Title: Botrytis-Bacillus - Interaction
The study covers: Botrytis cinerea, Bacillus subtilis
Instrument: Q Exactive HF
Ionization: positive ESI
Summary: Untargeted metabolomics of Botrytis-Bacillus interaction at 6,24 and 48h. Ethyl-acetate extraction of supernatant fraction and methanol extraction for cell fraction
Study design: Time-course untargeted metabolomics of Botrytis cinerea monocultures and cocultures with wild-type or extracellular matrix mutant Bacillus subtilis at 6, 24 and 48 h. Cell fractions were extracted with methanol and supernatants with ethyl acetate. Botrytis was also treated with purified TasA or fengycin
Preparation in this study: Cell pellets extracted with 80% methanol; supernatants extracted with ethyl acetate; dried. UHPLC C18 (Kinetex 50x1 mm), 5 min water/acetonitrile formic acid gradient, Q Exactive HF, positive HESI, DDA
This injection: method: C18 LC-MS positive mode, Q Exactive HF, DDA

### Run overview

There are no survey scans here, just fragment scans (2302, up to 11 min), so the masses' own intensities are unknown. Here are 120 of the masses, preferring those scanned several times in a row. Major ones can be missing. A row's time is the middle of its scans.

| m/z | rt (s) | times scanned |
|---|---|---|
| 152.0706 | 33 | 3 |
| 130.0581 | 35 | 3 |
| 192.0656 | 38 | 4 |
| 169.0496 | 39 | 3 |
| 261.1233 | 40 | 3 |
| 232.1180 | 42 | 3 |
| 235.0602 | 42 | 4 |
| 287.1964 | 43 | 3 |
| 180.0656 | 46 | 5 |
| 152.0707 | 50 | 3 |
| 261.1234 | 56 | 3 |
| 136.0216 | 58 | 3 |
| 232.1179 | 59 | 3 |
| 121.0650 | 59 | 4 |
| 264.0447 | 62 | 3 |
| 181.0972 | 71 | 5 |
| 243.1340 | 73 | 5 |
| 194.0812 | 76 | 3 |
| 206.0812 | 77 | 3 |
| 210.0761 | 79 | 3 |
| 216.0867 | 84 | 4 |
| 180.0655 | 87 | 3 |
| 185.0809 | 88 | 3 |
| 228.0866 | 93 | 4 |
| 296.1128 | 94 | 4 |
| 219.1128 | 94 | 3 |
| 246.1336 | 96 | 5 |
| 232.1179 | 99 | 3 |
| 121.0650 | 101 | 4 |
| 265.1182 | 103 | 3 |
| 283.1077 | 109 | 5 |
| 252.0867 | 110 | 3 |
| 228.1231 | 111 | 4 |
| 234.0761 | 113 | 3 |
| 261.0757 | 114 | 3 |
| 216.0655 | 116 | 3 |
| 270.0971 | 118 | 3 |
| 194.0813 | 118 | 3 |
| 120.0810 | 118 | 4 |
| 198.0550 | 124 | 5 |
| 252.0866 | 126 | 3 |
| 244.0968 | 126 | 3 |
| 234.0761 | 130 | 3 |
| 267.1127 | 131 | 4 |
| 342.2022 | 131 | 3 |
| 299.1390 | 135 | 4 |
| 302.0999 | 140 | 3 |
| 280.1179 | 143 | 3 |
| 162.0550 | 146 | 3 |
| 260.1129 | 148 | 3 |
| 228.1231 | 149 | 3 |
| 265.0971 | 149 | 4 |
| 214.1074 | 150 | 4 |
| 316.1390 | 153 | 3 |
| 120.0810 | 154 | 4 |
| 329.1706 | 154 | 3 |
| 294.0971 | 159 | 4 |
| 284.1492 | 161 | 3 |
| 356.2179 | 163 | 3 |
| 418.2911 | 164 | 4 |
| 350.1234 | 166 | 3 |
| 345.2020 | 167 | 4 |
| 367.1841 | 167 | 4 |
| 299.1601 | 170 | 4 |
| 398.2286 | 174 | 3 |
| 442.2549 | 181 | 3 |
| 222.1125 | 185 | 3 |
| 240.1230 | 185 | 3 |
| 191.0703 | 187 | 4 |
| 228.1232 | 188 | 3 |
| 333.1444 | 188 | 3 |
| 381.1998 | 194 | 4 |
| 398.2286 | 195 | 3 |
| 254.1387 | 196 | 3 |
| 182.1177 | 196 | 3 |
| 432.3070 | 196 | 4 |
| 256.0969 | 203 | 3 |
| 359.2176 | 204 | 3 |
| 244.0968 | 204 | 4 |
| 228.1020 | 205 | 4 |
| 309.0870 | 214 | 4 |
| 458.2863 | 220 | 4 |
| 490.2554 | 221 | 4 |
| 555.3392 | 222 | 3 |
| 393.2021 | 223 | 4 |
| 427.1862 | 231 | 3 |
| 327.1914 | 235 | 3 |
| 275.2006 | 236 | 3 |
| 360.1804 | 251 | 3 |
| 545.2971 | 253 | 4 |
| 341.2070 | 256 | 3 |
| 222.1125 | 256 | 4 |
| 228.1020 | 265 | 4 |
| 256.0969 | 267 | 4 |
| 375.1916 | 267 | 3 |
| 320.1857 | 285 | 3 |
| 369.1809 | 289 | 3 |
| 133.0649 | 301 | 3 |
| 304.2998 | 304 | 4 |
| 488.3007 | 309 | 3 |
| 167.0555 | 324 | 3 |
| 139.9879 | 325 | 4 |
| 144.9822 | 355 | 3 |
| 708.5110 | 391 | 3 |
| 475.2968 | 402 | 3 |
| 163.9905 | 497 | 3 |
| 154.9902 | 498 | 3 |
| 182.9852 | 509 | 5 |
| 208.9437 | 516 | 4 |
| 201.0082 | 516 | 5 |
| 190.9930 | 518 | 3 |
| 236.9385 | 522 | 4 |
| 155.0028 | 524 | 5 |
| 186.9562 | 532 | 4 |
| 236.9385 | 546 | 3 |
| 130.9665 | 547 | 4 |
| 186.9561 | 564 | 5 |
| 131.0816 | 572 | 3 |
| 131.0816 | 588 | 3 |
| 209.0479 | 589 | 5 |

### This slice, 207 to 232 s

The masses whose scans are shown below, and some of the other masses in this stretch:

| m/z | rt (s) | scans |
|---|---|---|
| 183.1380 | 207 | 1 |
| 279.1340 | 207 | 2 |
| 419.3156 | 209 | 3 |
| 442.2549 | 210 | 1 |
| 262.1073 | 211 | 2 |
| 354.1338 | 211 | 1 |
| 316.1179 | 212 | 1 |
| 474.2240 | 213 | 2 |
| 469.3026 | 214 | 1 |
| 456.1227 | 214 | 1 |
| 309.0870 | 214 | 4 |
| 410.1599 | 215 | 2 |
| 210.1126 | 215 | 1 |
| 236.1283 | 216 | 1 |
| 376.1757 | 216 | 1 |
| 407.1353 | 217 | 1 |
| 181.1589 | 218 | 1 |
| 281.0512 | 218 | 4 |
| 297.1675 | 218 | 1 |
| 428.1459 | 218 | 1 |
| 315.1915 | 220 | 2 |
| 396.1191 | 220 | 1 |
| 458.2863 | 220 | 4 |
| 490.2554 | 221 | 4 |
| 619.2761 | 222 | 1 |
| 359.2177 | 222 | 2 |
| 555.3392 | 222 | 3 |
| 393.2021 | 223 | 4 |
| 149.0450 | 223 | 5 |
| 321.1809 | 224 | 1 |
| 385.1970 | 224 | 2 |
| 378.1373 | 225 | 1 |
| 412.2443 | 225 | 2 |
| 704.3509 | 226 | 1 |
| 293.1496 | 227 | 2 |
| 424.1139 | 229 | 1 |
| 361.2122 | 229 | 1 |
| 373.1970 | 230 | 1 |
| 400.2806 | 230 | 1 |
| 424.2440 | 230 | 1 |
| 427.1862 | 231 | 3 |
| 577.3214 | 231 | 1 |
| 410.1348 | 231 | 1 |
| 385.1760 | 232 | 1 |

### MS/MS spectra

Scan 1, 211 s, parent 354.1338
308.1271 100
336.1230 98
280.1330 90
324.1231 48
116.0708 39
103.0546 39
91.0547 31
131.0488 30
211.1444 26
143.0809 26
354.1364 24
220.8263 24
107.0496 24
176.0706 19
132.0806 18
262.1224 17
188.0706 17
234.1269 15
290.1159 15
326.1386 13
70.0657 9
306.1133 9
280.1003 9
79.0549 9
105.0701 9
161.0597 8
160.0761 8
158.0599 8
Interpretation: Ion formula probably C20H20NO5+.
Assigned peaks: m/z 70.0657 C4H8N+ | m/z 79.0549 C6H7+ | m/z 91.0547 C7H7+ | m/z 103.0546 C8H7+ | m/z 105.0701 C8H9+ | m/z 107.0496 C7H7O+ | m/z 116.0708 C5H10NO2+ | m/z 131.0488 C9H7O+ | m/z 132.0806 C9H10N+ | m/z 158.0599 C10H8NO+ | m/z 160.0761 C10H10NO+ | m/z 161.0597 C10H9O2+ | m/z 176.0706 C10H10NO2+ | m/z 188.0706 C11H10NO2+ | m/z 262.1224 C18H16NO+ (C2H4O4 lost) | m/z 280.1330 C18H18NO2+ (C2H2O3 lost) | m/z 290.1159 C16H18O5+• | m/z 306.1133 C19H16NO3+ (CH4O2 lost) | m/z 324.1231 C19H18NO4+ (CH2O lost) | m/z 326.1386 C19H20NO4+ (CO lost) | m/z 336.1230 C20H18NO4+ (H2O lost) | m/z 354.1364 C20H20NO5+ (precursor)

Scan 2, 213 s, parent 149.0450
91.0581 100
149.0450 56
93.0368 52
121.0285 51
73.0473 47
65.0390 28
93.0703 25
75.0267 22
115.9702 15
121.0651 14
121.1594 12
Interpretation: Ion formula probably C5H9O5+. A better scan would help confirm this. Much of the strong signal is not assigned to this ion.

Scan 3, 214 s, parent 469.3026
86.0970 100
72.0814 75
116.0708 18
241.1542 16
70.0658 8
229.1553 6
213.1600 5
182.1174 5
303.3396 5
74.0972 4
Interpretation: Likely formula C23H40N4O6 ([M+H]+, ion C23H41N4O6+). Class: Carboxylic acids and derivatives.
Assigned peaks: m/z 70.0658 C4H8N+ | m/z 72.0814 C4H10N+ | m/z 74.0972 C4H12N+ | m/z 86.0970 C5H12N+ | m/z 116.0708 C5H10NO2+ | m/z 182.1174 C10H16NO2+ | m/z 213.1600 C11H21N2O2+ | m/z 229.1553 C11H21N2O3+

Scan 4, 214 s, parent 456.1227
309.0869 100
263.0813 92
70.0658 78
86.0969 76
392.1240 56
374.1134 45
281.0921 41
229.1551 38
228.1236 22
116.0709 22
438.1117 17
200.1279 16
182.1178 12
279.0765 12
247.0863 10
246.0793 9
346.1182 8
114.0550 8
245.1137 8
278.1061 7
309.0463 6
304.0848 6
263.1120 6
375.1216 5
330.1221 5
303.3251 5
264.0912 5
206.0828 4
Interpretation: Tentative formulas, best first: C22H22N3O6S+, score 0.83. If right, neutral C22H21N3O6S, [M+H]+. Under C22H22N3O6S+: peaks explained: 438.1117 C22H20N3O5S+, 392.1240 C21H18N3O5+, 374.1134 C21H16N3O4+, 309.0869 C17H13N2O4+, 281.0921 C16H13N2O3+, 279.0765 C16H11N2O3+, 263.0813 C16H11N2O2+, 247.0863 C16H11N2O+, 182.1178 C10H16NO2+, 116.0709 C5H10NO2+, 114.0550 C5H8NO2+, 86.0969 C5H12N+, 70.0658 C4H8N+. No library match.

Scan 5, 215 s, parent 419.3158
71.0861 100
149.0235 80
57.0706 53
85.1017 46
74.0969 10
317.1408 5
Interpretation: Likely formula C26H42O4 ([M+H]+, ion C26H43O4+).
Assigned peaks: m/z 57.0706 C4H9+ | m/z 71.0861 C5H11+ | m/z 85.1017 C6H13+ | m/z 149.0235 C8H5O3+

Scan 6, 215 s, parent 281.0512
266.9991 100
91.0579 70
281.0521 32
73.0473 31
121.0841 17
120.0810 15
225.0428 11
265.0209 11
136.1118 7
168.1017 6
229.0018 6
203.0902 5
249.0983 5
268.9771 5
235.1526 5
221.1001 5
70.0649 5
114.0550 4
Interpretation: Likely siloxane background ion.

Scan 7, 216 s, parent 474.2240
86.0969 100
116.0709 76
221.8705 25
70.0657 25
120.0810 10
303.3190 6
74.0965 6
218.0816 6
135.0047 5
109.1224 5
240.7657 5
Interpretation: By mass alone: 120.0810 C8H10N+, 116.0709 C5H10NO2+, 86.0969 C5H12N+, 74.0965 C4H12N+, 70.0657 C4H8N+. Often a marker: 86.0969 (leucine or isoleucine immonium), 70.0657 (proline immonium); isomers are possible. Tentative formulas, best first: C24H32N3O7+, score 0.30. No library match.

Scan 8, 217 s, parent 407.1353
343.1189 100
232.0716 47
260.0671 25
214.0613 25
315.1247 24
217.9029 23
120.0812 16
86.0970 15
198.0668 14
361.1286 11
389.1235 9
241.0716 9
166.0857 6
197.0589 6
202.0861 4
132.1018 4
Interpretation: Likely formula C21H18N4O5 ([M+H]+, ion C21H19N4O5+).
Assigned peaks: m/z 120.0812 C8H10N+ | m/z 198.0668 C11H8N3O+ | m/z 202.0861 C12H12NO2+ | m/z 214.0613 C11H8N3O2+ | m/z 232.0716 C11H10N3O3+ | m/z 260.0671 C12H10N3O4+ | m/z 315.1247 C19H15N4O+ (C2H4O4 lost) | m/z 343.1189 C20H15N4O2+ (CH2O2 + H2O lost)

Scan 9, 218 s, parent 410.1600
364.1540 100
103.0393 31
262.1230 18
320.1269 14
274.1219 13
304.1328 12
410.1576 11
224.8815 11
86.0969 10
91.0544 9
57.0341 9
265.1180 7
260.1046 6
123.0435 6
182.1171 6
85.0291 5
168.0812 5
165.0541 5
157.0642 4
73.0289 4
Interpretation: Ion formula probably C23H24NO6+.

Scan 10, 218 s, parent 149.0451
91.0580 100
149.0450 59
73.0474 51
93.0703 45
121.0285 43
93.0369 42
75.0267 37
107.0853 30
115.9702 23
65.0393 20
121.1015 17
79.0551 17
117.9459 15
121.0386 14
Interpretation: No confident formula. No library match.

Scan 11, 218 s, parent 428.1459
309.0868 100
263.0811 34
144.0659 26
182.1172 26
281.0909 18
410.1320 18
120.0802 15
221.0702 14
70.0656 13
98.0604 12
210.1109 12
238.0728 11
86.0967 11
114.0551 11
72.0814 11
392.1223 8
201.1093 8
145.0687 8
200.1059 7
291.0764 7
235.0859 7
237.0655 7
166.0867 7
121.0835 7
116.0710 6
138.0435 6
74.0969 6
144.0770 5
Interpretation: By mass alone: 166.0867 C9H12NO2+, 144.0659 C6H10NO3+, 116.0710 C5H10NO2+, 114.0551 C5H8NO2+, 98.0604 C5H8NO+, 86.0967 C5H12N+, 74.0969 C4H12N+, 72.0814 C4H10N+, 70.0656 C4H8N+. No confident formula. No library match.

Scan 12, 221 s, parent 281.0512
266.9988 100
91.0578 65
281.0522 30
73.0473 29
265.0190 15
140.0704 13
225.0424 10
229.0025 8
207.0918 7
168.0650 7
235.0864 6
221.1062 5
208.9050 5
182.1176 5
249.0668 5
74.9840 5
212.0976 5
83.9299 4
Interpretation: Likely siloxane background ion.

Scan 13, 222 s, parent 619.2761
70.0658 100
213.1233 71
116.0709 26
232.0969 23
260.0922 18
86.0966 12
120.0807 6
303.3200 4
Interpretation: By mass alone: 120.0807 C8H10N+, 116.0709 C5H10NO2+, 86.0966 C5H12N+, 70.0658 C4H8N+. Often a marker: 70.0658 (proline immonium); isomers are possible. No confident formula. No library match.

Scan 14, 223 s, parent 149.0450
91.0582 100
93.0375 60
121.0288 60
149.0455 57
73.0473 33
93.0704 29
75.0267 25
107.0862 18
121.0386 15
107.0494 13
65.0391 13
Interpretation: Ion formula probably C5H9O5+. A better scan would help confirm this. Much of the strong signal is not assigned to this ion.

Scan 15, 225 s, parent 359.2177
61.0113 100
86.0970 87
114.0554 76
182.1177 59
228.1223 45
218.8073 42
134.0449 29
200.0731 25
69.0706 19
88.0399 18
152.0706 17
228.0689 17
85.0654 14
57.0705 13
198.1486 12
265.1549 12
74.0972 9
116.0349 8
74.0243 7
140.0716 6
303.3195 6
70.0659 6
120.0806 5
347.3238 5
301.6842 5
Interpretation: Likely formula C17H30N2O6 ([M+H]+, ion C17H31N2O6+). Class: Carboxylic acids and derivatives. A better scan would help confirm this.
Possible structures for C17H30N2O6 [M+H]+ (probability): CCC(C)C(NC(=O)CCCC(=O)NC(C(=O)O)C(C)CC)C(=O)O (in silico) 0.12 | CCC(C)C(NC(=O)C(NC(=O)CCCC(=O)O)C(C)CC)C(=O)O (in silico) 0.07 | other 0.81
Assigned peaks: m/z 57.0705 C4H9+ | m/z 69.0706 C5H9+ | m/z 70.0659 C4H8N+ | m/z 74.0243 C2H4NO2+ | m/z 74.0972 C4H12N+ | m/z 85.0654 C5H9O+ | m/z 86.0970 C5H12N+ | m/z 88.0399 C3H6NO2+ | m/z 114.0554 C5H8NO2+ | m/z 116.0349 C4H6NO3+ | m/z 120.0806 C8H10N+ | m/z 134.0449 C4H8NO4+ | m/z 140.0716 C7H10NO2+ | m/z 152.0706 C8H10NO2+ | m/z 182.1177 C10H16NO2+ | m/z 198.1486 C11H20NO2+ | m/z 265.1549 C14H21N2O3+

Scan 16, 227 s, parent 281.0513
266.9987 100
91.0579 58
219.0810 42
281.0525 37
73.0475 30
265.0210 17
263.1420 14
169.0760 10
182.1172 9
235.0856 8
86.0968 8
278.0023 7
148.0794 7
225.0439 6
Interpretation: Likely siloxane background ion.

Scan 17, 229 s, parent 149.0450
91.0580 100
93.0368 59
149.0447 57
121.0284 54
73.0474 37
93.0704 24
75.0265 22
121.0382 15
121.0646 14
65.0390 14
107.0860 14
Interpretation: Ion formula probably C5H9O5+. A better scan would help confirm this. Much of the strong signal is not assigned to this ion.

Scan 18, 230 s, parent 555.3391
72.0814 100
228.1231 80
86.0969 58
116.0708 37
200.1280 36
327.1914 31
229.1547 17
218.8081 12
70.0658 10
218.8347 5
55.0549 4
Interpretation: Likely formula C27H46N4O8 ([M+H]+, ion C27H47N4O8+). Class: Carboxylic acids and derivatives.
Assigned peaks: m/z 55.0549 C4H7+ | m/z 70.0658 C4H8N+ | m/z 72.0814 C4H10N+ | m/z 86.0969 C5H12N+ | m/z 116.0708 C5H10NO2+ | m/z 200.1280 C10H18NO3+ | m/z 228.1231 C11H18NO4+ | m/z 229.1547 C11H21N2O3+ | m/z 327.1914 C16H27N2O5+

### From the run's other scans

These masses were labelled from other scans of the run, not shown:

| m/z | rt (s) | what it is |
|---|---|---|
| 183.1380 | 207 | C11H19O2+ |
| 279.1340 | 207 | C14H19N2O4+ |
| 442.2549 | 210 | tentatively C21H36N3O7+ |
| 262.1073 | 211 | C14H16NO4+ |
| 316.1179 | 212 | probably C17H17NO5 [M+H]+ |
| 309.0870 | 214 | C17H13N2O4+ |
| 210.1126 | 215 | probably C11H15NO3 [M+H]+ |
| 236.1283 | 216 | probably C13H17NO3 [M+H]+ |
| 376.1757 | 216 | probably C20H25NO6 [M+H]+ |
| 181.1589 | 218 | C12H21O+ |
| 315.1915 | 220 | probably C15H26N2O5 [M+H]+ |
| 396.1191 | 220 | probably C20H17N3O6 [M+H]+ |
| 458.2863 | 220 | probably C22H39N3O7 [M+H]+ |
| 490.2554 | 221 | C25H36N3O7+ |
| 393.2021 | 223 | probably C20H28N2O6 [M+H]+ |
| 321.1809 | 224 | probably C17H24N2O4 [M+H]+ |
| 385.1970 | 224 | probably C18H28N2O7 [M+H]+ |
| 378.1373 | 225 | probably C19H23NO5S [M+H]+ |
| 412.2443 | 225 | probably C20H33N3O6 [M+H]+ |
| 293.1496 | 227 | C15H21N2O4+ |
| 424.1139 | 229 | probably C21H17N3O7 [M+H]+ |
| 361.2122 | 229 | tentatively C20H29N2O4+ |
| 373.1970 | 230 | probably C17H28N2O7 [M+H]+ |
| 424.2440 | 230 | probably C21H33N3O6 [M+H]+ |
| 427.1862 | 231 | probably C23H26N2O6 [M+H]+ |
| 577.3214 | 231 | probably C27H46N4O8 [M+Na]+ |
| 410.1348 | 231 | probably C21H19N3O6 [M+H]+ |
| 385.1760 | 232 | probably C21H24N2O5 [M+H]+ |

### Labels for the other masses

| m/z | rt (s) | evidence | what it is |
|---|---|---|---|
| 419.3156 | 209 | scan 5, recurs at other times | probably C26H42O4 [M+H]+ (perhaps background, or a peak's tail) |
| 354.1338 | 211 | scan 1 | tentatively C20H20NO5+ |
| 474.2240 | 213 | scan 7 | not assigned |
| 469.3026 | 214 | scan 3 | probably C23H40N4O6 [M+H]+ |
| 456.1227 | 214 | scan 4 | not assigned |
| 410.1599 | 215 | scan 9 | tentatively C23H24NO6+ |
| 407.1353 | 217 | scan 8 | probably C21H18N4O5 [M+H]+ |
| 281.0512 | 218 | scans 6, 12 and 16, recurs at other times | probably a siloxane background ion (perhaps background, or a peak's tail) |
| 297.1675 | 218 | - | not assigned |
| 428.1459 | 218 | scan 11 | not assigned |
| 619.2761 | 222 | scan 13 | not assigned |
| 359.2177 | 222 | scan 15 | probably C17H30N2O6 [M+H]+ |
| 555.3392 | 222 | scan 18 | probably C27H46N4O8 [M+H]+ |
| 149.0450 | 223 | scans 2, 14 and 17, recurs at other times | tentatively C5H9O5+ (the spectrum may be mixed) (perhaps background, or a peak's tail) |
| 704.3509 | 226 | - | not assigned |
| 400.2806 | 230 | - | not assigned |